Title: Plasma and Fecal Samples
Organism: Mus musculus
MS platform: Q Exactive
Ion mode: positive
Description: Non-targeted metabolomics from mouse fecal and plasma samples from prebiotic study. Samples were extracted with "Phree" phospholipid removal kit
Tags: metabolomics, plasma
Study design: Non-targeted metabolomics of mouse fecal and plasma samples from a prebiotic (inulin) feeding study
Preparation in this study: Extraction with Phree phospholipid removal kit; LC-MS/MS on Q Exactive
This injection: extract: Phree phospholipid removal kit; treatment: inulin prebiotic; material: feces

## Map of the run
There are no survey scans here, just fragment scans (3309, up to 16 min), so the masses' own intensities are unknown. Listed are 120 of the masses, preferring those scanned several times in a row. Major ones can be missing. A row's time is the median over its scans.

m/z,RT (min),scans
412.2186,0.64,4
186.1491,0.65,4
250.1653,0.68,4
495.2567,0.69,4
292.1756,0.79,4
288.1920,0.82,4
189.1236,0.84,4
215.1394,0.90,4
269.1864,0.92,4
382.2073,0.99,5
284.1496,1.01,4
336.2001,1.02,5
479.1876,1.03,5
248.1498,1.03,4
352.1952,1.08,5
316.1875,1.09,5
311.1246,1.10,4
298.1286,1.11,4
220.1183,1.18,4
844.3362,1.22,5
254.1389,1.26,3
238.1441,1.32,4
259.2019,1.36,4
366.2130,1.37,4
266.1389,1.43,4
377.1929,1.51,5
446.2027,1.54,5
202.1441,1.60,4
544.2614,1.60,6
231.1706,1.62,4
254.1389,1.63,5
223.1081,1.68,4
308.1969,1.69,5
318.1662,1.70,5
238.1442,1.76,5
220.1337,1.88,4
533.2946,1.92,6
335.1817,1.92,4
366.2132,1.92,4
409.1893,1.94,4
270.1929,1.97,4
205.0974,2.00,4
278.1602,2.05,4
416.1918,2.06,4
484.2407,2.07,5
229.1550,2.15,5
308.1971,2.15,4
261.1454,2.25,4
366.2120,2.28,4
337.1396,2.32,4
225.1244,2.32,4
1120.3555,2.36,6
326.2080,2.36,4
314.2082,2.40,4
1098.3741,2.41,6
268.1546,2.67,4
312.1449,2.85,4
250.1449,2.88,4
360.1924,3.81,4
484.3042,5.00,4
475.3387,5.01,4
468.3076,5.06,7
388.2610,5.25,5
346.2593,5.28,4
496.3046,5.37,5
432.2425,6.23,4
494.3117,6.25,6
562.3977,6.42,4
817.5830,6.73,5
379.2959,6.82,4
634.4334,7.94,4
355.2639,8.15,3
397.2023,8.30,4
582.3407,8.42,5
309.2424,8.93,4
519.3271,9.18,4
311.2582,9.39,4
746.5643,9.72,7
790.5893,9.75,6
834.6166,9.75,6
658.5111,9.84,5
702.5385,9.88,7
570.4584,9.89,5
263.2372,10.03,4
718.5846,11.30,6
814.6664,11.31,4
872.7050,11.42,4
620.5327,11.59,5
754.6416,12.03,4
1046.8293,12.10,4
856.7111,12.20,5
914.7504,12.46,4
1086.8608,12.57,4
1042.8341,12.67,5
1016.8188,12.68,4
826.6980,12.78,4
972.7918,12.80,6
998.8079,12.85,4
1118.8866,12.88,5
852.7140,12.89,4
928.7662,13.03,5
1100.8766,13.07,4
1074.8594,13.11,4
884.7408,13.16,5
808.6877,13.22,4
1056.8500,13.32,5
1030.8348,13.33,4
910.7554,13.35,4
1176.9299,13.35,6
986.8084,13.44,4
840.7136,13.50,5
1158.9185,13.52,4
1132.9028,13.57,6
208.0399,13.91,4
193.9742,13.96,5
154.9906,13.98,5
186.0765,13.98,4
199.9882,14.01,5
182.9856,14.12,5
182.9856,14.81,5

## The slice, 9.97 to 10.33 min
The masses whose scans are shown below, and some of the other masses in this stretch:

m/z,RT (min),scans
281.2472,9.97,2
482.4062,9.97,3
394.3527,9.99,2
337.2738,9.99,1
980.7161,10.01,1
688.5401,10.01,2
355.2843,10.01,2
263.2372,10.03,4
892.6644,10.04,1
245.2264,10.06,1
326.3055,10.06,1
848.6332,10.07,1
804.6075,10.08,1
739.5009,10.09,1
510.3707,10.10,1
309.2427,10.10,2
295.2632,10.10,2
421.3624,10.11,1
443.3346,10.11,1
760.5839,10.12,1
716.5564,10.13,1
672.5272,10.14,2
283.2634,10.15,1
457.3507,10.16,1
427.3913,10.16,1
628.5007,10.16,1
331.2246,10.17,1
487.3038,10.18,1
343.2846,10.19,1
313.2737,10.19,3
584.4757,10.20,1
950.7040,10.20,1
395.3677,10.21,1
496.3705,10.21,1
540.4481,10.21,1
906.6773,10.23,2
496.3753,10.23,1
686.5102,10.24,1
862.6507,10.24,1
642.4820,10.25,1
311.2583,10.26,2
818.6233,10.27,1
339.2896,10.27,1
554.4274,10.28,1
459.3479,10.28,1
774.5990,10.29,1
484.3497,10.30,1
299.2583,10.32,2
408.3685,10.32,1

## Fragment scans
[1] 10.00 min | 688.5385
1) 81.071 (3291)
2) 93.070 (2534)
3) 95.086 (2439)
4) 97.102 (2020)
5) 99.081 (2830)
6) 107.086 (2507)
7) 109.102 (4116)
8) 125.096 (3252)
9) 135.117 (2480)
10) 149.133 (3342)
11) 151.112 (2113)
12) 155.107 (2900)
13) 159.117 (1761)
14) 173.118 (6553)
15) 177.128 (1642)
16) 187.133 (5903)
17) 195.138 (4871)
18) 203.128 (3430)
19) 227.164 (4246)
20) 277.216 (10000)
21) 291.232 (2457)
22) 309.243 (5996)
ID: Low-mass fragments fit 173.118 C9H17O3+, 159.117 C12H15+, 151.112 C10H15O+, 149.133 C11H17+, 135.117 C10H15+, 125.096 C8H13O+, 109.102 C8H13+, 107.086 C8H11+, 99.081 C6H11O+, 97.102 C7H13+, 95.086 C7H11+, 93.070 C7H9+, 81.071 C6H9+. Formula candidates: C38H74NO9+ 0.21.

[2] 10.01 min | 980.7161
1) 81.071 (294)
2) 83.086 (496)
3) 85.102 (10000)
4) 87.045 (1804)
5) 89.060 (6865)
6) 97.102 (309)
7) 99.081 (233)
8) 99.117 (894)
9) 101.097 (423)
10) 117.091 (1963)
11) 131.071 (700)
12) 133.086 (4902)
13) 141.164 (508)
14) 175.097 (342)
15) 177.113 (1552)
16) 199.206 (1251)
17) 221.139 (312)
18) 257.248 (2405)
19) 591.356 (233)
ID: C48H102NO18+; most likely C48H98O18 as [M+NH4]+. No structure assigned. Estimated probability 0.79. Class: Organooxygen compounds.
Chance of each structure for C48H98O18 [M+NH4]+:
  CCCCCCCCCCOCC(C)OCC(C)OCC(C)OCC(C)OCCOCCOCCOCCOCCOCCOCCOCCOCCOCCOCCOCCOCCO (in silico) (12%)
  other (88%)
Peak assignments:
  257.248 C16H33O2+
  199.206 C13H27O+
  177.113 C8H17O4+
  141.164 C10H21+
  133.086 C6H13O3+
  131.071 C6H11O3+
  117.091 C6H13O2+
  101.097 C6H13O+
  99.117 C7H15+
  89.060 C4H9O2+
  87.045 C4H7O2+
  85.102 C6H13+
  83.086 C6H11+

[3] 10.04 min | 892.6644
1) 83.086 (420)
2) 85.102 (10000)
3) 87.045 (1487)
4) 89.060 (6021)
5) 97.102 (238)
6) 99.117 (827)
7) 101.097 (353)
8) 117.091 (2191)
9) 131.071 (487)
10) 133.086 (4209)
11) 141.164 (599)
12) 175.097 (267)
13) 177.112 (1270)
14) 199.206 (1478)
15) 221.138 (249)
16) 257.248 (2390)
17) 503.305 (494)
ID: Low-mass fragments fit 141.164 C10H21+, 133.086 C6H13O3+, 117.091 C6H13O2+, 99.117 C7H15+, 89.060 C4H9O2+, 87.045 C4H7O2+, 85.102 C6H13+. Possible markers: 133.086 (polyethylene glycol unit), 89.060 (polyethylene glycol unit).

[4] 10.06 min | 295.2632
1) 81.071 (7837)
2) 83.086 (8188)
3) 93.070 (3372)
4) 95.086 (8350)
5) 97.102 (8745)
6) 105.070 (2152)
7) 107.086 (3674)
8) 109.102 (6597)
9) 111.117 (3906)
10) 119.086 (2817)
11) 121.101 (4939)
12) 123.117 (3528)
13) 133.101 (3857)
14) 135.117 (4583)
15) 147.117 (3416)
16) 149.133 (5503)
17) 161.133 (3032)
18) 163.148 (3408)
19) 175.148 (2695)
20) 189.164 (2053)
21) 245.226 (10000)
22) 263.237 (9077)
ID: C19H35O2+; most likely C19H34O2 as [M+H]+. No structure assigned. Estimated probability 0.83. Class: Fatty Acyls.
Peak assignments:
  263.237 C18H31O+
  245.226 C18H29+
  163.148 C12H19+
  161.133 C12H17+
  149.133 C11H17+
  147.117 C11H15+
  135.117 C10H15+
  133.101 C10H13+
  123.117 C9H15+
  121.101 C9H13+
  119.086 C9H11+
  111.117 C8H15+
  109.102 C8H13+
  107.086 C8H11+
  105.070 C8H9+
  97.102 C7H13+
  95.086 C7H11+
  93.070 C7H9+
  83.086 C6H11+
  81.071 C6H9+

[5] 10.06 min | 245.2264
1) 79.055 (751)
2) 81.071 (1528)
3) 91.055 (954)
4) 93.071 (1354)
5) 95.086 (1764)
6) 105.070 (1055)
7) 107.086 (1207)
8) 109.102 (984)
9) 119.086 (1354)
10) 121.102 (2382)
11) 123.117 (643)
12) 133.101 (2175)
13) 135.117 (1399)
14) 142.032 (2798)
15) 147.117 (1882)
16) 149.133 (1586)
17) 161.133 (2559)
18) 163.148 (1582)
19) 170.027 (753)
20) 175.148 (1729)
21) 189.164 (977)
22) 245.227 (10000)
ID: Composition C18H29+; not identified further. Estimated probability 1.00.
Chance of each structure for C18H30O [M+H-H2O]+:
  octadeca-7,9,12,15-tetraen-6-ol, CCC=CCC=CCC=CC=CC(O)CCCCC (26%)
  octadeca-3,6,10,12-tetraen-9-ol, CCC=CCC=CCC(O)C=CC=CCCCCC (6%)
  octadeca-4,6,9,12-tetraen-3-ol, CCCCCC=CCC=CCC=CC=CC(O)CC (4%)
  other (64%)
Peak assignments:
  245.227 C18H29+ (precursor)
  189.164 C14H21+
  175.148 C13H19+
  163.148 C12H19+
  161.133 C12H17+
  149.133 C11H17+
  147.117 C11H15+
  135.117 C10H15+
  133.101 C10H13+
  123.117 C9H15+
  121.102 C9H13+
  119.086 C9H11+
  109.102 C8H13+
  107.086 C8H11+
  105.070 C8H9+
  95.086 C7H11+
  93.071 C7H9+
  91.055 C7H7+
  81.071 C6H9+
  79.055 C6H7+

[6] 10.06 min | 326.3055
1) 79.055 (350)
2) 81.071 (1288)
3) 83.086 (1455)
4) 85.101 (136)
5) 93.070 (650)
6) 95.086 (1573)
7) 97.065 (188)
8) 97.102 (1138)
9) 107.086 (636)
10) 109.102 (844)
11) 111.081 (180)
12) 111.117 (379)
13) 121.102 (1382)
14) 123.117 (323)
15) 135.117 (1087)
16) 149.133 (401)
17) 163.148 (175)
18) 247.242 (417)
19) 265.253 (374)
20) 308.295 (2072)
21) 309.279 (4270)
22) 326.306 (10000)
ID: A weak lead: NAE 18:1, C20H39NO2, [M+H]+. Estimated probability 0.53.
Peak assignments:
  326.306 C20H40NO2+ (precursor)
  309.279 C20H37O2+
  308.295 C20H38NO+
  265.253 C18H33O+
  247.242 C18H31+
  163.148 C12H19+
  149.133 C11H17+
  135.117 C10H15+
  123.117 C9H15+
  121.102 C9H13+
  111.117 C8H15+
  111.081 C7H11O+
  109.102 C8H13+
  107.086 C8H11+
  97.102 C7H13+
  97.065 C6H9O+
  95.086 C7H11+
  93.070 C7H9+
  83.086 C6H11+
  81.071 C6H9+
  79.055 C6H7+

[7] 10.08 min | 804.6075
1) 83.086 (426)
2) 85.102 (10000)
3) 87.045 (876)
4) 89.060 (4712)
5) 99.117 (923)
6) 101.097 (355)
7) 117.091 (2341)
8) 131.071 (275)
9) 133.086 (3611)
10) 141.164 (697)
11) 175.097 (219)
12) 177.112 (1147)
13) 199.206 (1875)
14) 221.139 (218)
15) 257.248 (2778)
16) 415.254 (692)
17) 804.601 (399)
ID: C40H86NO14+; most likely C40H82O14 as [M+NH4]+. No structure assigned. Estimated probability 0.74. Class: Organooxygen compounds.
Chance of each structure for C40H82O14 [M+NH4]+:
  CCCCCCCCCCOCC(C)OCC(C)OCC(C)OCC(C)OCCOCCOCCOCCOCCOCCOCCOCCOCCO (in silico) (22%)
  other (78%)
Peak assignments:
  804.601 C40H86NO14+ (precursor)
  415.254 C18H39O10+
  257.248 C16H33O2+
  199.206 C13H27O+
  177.112 C8H17O4+
  141.164 C10H21+
  133.086 C6H13O3+
  117.091 C6H13O2+
  99.117 C7H15+
  89.060 C4H9O2+
  87.045 C4H7O2+
  85.102 C6H13+
  83.086 C6H11+

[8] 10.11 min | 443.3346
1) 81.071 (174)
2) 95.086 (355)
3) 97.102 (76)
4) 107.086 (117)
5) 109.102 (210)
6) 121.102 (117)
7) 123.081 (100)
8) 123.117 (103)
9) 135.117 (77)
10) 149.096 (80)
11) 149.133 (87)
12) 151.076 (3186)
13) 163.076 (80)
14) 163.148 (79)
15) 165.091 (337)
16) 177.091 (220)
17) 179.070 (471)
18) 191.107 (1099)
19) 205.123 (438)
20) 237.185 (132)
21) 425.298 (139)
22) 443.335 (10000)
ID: C23H48NaO6+; most likely C23H48O6 as [M+Na]+. No structure assigned. This ion alone may not settle the call. Estimated probability 0.76.
Peak assignments:
  443.335 C23H48NaO6+ (precursor)
  237.185 C15H25O2+
  165.091 C10H13O2+
  151.076 C9H11O2+
  109.102 C8H13+
  95.086 C7H11+
  81.071 C6H9+

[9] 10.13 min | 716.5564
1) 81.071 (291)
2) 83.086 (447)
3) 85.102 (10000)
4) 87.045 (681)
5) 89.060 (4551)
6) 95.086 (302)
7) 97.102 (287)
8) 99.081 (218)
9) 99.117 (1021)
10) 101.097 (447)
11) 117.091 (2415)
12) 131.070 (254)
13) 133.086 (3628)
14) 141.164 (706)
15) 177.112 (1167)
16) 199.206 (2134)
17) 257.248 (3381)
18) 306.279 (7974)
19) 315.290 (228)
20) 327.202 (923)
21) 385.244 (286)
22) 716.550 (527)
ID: Best ion formula, uncertain: C36H78NO12+. Estimated probability 0.80.
Peak assignments:
  716.550 C36H78NO12+ (precursor)
  327.202 C14H31O8+
  306.279 C20H36NO+
  257.248 C16H33O2+
  199.206 C13H27O+
  177.112 C8H17O4+
  141.164 C10H21+
  133.086 C6H13O3+
  117.091 C6H13O2+
  101.097 C6H13O+
  99.117 C7H15+
  89.060 C4H9O2+
  87.045 C4H7O2+
  85.102 C6H13+
  83.086 C6H11+

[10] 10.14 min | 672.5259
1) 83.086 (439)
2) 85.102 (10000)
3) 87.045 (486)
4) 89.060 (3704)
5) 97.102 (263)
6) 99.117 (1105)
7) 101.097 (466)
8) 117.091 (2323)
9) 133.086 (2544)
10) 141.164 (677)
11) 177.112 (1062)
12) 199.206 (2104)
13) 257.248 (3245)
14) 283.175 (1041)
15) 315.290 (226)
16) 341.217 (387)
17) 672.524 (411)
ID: C34H74NO11+; most likely C34H70O11 as [M+NH4]+. No structure assigned. Estimated probability 0.91. Class: Organooxygen compounds.
Peak assignments:
  672.524 C34H74NO11+ (precursor)
  283.175 C12H27O7+
  257.248 C16H33O2+
  199.206 C13H27O+
  177.112 C8H17O4+
  141.164 C10H21+
  133.086 C6H13O3+
  117.091 C6H13O2+
  101.097 C6H13O+
  99.117 C7H15+
  89.060 C4H9O2+
  87.045 C4H7O2+
  85.102 C6H13+
  83.086 C6H11+

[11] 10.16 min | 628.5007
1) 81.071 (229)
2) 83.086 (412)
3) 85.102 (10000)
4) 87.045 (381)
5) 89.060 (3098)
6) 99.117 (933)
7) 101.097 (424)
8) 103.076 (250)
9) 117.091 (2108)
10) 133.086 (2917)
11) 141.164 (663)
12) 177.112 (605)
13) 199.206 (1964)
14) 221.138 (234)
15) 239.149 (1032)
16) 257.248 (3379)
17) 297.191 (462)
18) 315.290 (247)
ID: C32H70NO10+; most likely C32H66O10 as [M+NH4]+. No structure assigned. Estimated probability 0.82. Class: Organooxygen compounds.
Chance of each structure for C32H66O10 [M+NH4]+:
  CCCCCCCCCCOCC(C)OCC(C)OCC(C)OCC(C)OCCOCCOCCOCCOCCO (in silico) (21%)
  other (79%)
Peak assignments:
  297.191 C13H29O7+
  257.248 C16H33O2+
  239.149 C10H23O6+
  199.206 C13H27O+
  177.112 C8H17O4+
  141.164 C10H21+
  133.086 C6H13O3+
  117.091 C6H13O2+
  101.097 C6H13O+
  99.117 C7H15+
  89.060 C4H9O2+
  85.102 C6H13+
  83.086 C6H11+

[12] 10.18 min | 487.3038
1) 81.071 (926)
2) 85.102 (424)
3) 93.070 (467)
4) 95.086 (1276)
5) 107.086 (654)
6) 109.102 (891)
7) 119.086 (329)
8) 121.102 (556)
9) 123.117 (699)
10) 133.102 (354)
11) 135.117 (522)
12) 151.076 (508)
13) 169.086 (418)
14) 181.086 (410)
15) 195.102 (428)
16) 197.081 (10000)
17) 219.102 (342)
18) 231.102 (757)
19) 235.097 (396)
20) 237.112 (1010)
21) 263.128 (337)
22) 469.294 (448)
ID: Composition C29H43O6+; not identified further. Estimated probability 1.00. Class: Prenol lipids.
Peak assignments:
  469.294 C29H41O5+
  237.112 C13H17O4+
  231.102 C14H15O3+
  197.081 C10H13O4+
  195.102 C11H15O3+
  181.086 C10H13O3+
  169.086 C9H13O3+
  151.076 C9H11O2+
  135.117 C10H15+
  123.117 C9H15+
  121.102 C9H13+
  109.102 C8H13+
  107.086 C8H11+
  95.086 C7H11+
  93.070 C7H9+
  85.102 C6H13+
  81.071 C6H9+

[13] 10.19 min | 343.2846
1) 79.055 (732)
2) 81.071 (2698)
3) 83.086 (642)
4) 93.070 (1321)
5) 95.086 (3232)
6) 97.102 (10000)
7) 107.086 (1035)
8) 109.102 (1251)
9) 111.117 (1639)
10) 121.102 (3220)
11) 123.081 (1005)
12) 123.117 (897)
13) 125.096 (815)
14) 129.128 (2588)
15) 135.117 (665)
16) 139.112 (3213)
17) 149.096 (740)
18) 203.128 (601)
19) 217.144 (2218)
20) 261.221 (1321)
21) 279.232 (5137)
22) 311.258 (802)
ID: C20H39O4+; most likely C20H38O4 as [M+H]+. No structure assigned. Estimated probability 0.98. Class: Fatty Acyls.
Peak assignments:
  311.258 C19H35O3+
  279.232 C18H31O2+
  261.221 C18H29O+
  217.144 C11H21O4+
  203.128 C10H19O4+
  149.096 C10H13O+
  139.112 C9H15O+
  135.117 C10H15+
  129.128 C8H17O+
  125.096 C8H13O+
  123.117 C9H15+
  123.081 C8H11O+
  121.102 C9H13+
  111.117 C8H15+
  109.102 C8H13+
  107.086 C8H11+
  97.102 C7H13+
  95.086 C7H11+
  93.070 C7H9+
  83.086 C6H11+
  81.071 C6H9+
  79.055 C6H7+

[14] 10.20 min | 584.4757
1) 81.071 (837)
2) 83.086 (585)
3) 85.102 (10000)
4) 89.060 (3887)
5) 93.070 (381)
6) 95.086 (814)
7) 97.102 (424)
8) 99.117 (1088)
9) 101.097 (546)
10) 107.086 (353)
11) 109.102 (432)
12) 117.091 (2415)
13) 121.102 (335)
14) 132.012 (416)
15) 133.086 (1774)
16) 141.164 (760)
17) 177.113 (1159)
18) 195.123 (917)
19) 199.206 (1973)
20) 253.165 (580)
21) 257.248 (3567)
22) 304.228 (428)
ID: C30H66NO9+; most likely C30H62O9 as [M+NH4]+. No structure assigned. Estimated probability 0.96. Class: Organooxygen compounds.
Chance of each structure for C30H62O9 [M+NH4]+:
  CCCCCCCCCCOCC(C)OCC(C)OCC(C)OCC(C)OCCOCCOCCOCCO (in silico) (22%)
  other (78%)
Peak assignments:
  304.228 C19H30NO2+
  257.248 C16H33O2+
  253.165 C11H25O6+
  199.206 C13H27O+
  195.123 C8H19O5+
  177.113 C8H17O4+
  141.164 C10H21+
  133.086 C6H13O3+
  117.091 C6H13O2+
  109.102 C8H13+
  101.097 C6H13O+
  99.117 C7H15+
  97.102 C7H13+
  95.086 C7H11+
  89.060 C4H9O2+
  85.102 C6H13+
  83.086 C6H11+
  81.071 C6H9+

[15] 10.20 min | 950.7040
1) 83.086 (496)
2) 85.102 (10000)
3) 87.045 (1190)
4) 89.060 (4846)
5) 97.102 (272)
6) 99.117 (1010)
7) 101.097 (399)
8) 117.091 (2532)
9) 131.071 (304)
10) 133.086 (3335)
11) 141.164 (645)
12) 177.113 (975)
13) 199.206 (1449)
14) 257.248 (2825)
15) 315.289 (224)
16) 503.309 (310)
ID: C47H100NO17+; most likely C47H96O17 as [M+NH4]+. No structure assigned. Estimated probability 0.90. Class: Organooxygen compounds.
Chance of each structure for C47H96O17 [M+NH4]+:
  CCCCCCCCCCCCCCCOCCOCCOCCOCCOCCOCCOCCOCCOCCOCCOCCOCCOCCOCCOCCOCCO (29%)
  other (71%)
Peak assignments:
  257.248 C16H33O2+
  199.206 C13H27O+
  177.113 C8H17O4+
  141.164 C10H21+
  133.086 C6H13O3+
  117.091 C6H13O2+
  99.117 C7H15+
  89.060 C4H9O2+
  87.045 C4H7O2+
  85.102 C6H13+
  83.086 C6H11+

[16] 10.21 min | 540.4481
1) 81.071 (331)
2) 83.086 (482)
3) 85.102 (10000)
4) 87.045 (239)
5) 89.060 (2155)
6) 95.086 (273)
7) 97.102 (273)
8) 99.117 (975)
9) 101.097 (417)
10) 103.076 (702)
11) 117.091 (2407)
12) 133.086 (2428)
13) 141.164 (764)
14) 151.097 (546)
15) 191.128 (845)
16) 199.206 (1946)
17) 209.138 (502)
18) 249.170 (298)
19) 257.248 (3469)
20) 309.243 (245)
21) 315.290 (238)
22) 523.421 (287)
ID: C28H62NO8+; most likely C28H58O8 as [M+NH4]+. No structure assigned. Estimated probability 0.97. Class: Organooxygen compounds.
Chance of each structure for C28H58O8 [M+NH4]+:
  CCCCCCCCCCOCC(C)OCC(C)OCC(C)OCC(C)OCCOCCOCCO (in silico) (21%)
  other (79%)
Peak assignments:
  257.248 C16H33O2+
  209.138 C9H21O5+
  199.206 C13H27O+
  191.128 C9H19O4+
  151.097 C6H15O4+
  141.164 C10H21+
  117.091 C6H13O2+
  103.076 C5H11O2+
  101.097 C6H13O+
  99.117 C7H15+
  85.102 C6H13+
  83.086 C6H11+

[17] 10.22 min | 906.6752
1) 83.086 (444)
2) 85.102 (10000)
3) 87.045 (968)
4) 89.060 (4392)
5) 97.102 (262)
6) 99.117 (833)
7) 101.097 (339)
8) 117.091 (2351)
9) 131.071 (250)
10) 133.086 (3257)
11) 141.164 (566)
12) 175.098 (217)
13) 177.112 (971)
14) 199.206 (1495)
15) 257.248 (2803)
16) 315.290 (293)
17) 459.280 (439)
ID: C45H96NO16+; most likely C45H92O16 as [M+NH4]+. No structure assigned. Estimated probability 0.83. Class: Organooxygen compounds. This scan alone may not settle the call.
Chance of each structure for C45H92O16 [M+NH4]+:
  CCCCCCCCCCOCC(C)OCC(C)OCC(C)OCC(C)OCC(C)OCCOCCOCCOCCOCCOCCOCCOCCOCCOCCO (in silico) (17%)
  other (83%)
Peak assignments:
  459.280 C20H43O11+
  257.248 C16H33O2+
  199.206 C13H27O+
  177.112 C8H17O4+
  141.164 C10H21+
  133.086 C6H13O3+
  117.091 C6H13O2+
  99.117 C7H15+
  89.060 C4H9O2+
  87.045 C4H7O2+
  85.102 C6H13+
  83.086 C6H11+

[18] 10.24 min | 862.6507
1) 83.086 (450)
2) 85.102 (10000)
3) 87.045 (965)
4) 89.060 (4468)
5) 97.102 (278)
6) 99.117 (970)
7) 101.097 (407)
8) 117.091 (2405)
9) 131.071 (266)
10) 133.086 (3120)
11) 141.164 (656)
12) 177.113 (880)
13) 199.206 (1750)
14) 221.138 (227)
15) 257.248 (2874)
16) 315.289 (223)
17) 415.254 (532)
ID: C43H92NO15+; most likely C43H88O15 as [M+NH4]+. No structure assigned. Estimated probability 0.72. Class: Organooxygen compounds.
Chance of each structure for C43H88O15 [M+NH4]+:
  CCCCCCCCCCOCC(C)OCC(C)OCC(C)OCC(C)OCC(C)OCCOCCOCCOCCOCCOCCOCCOCCOCCO (in silico) (22%)
  other (78%)
Peak assignments:
  415.254 C18H39O10+
  257.248 C16H33O2+
  199.206 C13H27O+
  177.113 C8H17O4+
  141.164 C10H21+
  133.086 C6H13O3+
  117.091 C6H13O2+
  101.097 C6H13O+
  99.117 C7H15+
  89.060 C4H9O2+
  87.045 C4H7O2+
  85.102 C6H13+
  83.086 C6H11+

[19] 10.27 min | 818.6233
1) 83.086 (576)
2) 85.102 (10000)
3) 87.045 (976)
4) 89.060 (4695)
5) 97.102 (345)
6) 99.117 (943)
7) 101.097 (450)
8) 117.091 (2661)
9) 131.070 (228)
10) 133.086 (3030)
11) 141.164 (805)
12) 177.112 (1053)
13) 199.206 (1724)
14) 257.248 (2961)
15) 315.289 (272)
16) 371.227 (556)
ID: C41H88NO14+; most likely C41H84O14 as [M+NH4]+. No structure assigned. Estimated probability 0.74. Class: Organooxygen compounds.
Chance of each structure for C41H84O14 [M+NH4]+:
  CCCCCCCCCCOCC(C)OCC(C)OCC(C)OCC(C)OCC(C)OCCOCCOCCOCCOCCOCCOCCOCCO (in silico) (21%)
  other (79%)
Peak assignments:
  371.227 C16H35O9+
  257.248 C16H33O2+
  199.206 C13H27O+
  177.112 C8H17O4+
  141.164 C10H21+
  133.086 C6H13O3+
  117.091 C6H13O2+
  101.097 C6H13O+
  99.117 C7H15+
  89.060 C4H9O2+
  87.045 C4H7O2+
  85.102 C6H13+
  83.086 C6H11+

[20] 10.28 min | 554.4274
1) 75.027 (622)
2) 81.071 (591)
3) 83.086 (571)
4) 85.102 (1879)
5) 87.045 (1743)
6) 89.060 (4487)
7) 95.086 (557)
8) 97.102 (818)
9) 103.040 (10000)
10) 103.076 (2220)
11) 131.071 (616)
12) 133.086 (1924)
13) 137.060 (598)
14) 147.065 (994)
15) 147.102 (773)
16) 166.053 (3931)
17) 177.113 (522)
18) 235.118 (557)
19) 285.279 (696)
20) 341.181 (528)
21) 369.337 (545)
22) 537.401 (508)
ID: [M+NH4]+ of C28H56O9; probably CCCCCCCCCCCCCCOCCOCCOCCOCCOCCOCCOCC(=O)O or a near isomer. Estimated probability 0.70.
Peak assignments:
  537.401 C28H57O9+
  341.181 C14H29O9+
  285.279 C18H37O2+
  235.118 C10H19O6+
  177.113 C8H17O4+
  147.102 C7H15O3+
  147.065 C6H11O4+
  137.060 C8H9O2+
  133.086 C6H13O3+
  131.071 C6H11O3+
  103.076 C5H11O2+
  103.040 C4H7O3+
  97.102 C7H13+
  95.086 C7H11+
  89.060 C4H9O2+
  87.045 C4H7O2+
  85.102 C6H13+
  83.086 C6H11+
  81.071 C6H9+

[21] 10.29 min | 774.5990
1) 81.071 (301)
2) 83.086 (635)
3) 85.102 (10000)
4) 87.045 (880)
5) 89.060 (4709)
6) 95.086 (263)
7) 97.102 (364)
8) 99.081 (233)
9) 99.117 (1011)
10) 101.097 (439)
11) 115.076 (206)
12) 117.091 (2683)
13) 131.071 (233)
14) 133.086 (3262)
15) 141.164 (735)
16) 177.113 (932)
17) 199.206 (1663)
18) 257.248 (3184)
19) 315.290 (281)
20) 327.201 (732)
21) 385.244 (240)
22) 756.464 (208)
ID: C39H84NO13+; most likely C39H80O13 as [M+NH4]+. No structure assigned. Estimated probability 0.79.
Chance of each structure for C39H80O13 [M+NH4]+:
  CCCCCCCCCCOCC(C)OCC(C)OCC(C)OCC(C)OCC(C)OCCOCCOCCOCCOCCOCCOCCO (in silico) (22%)
  other (78%)
Peak assignments:
  327.201 C14H31O8+
  257.248 C16H33O2+
  199.206 C13H27O+
  177.113 C8H17O4+
  141.164 C10H21+
  133.086 C6H13O3+
  117.091 C6H13O2+
  101.097 C6H13O+
  99.117 C7H15+
  89.060 C4H9O2+
  87.045 C4H7O2+
  85.102 C6H13+
  83.086 C6H11+

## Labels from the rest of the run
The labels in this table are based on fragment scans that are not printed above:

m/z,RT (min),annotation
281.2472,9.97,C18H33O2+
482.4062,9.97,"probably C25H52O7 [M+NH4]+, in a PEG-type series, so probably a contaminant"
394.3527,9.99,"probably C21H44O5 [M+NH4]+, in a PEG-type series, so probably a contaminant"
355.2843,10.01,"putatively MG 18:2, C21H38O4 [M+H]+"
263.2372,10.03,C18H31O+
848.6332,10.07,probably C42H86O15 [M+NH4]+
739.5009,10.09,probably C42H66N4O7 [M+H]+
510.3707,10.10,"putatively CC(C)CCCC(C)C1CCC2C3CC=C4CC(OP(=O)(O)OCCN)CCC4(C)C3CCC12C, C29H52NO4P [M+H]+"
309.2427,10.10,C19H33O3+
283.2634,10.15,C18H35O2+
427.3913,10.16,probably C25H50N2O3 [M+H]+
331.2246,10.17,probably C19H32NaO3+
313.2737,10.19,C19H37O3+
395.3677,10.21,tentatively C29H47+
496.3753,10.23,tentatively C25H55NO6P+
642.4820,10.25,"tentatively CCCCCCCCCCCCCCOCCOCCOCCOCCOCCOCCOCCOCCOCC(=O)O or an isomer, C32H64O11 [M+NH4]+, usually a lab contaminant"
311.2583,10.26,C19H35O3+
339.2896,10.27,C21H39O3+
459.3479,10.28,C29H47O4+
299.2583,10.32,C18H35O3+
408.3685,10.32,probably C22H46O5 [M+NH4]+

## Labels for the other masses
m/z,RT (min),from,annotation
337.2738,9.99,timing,probably [M+H-H2O]+ of the molecule that gives 355.2843 (putatively MG 18:2)
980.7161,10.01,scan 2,probably C48H98O18 [M+NH4]+
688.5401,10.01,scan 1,not assigned
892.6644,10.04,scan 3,not assigned
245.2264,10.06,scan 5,C18H29+
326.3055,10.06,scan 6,"tentatively NAE 18:1, C20H39NO2 [M+H]+"
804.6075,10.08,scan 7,probably C40H82O14 [M+NH4]+
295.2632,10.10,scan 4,probably C19H34O2 [M+H]+
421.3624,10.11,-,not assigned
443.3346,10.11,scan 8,probably C23H48O6 [M+Na]+
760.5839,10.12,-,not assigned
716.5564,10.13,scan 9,tentatively C36H78NO12+
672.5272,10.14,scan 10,probably C34H70O11 [M+NH4]+
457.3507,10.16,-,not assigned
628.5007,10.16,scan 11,probably C32H66O10 [M+NH4]+
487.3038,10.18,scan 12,C29H43O6+
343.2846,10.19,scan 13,probably C20H38O4 [M+H]+
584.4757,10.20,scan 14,probably C30H62O9 [M+NH4]+
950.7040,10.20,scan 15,probably C47H96O17 [M+NH4]+
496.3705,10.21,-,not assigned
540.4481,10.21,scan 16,probably C28H58O8 [M+NH4]+
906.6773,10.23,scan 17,probably C45H92O16 [M+NH4]+
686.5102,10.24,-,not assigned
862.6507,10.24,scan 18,probably C43H88O15 [M+NH4]+
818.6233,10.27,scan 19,probably C41H84O14 [M+NH4]+
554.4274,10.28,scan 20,"likely CCCCCCCCCCCCCCOCCOCCOCCOCCOCCOCCOCC(=O)O or an isomer, C28H56O9 [M+NH4]+, usually a lab contaminant"
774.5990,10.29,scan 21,probably C39H80O13 [M+NH4]+
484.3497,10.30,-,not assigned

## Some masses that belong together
- At 10.01 min, 2 masses probably come from one molecule, putatively MG 18:2 (C21H38O4): 355.2843 [M+H]+ and 337.2738 [M+H-H2O]+.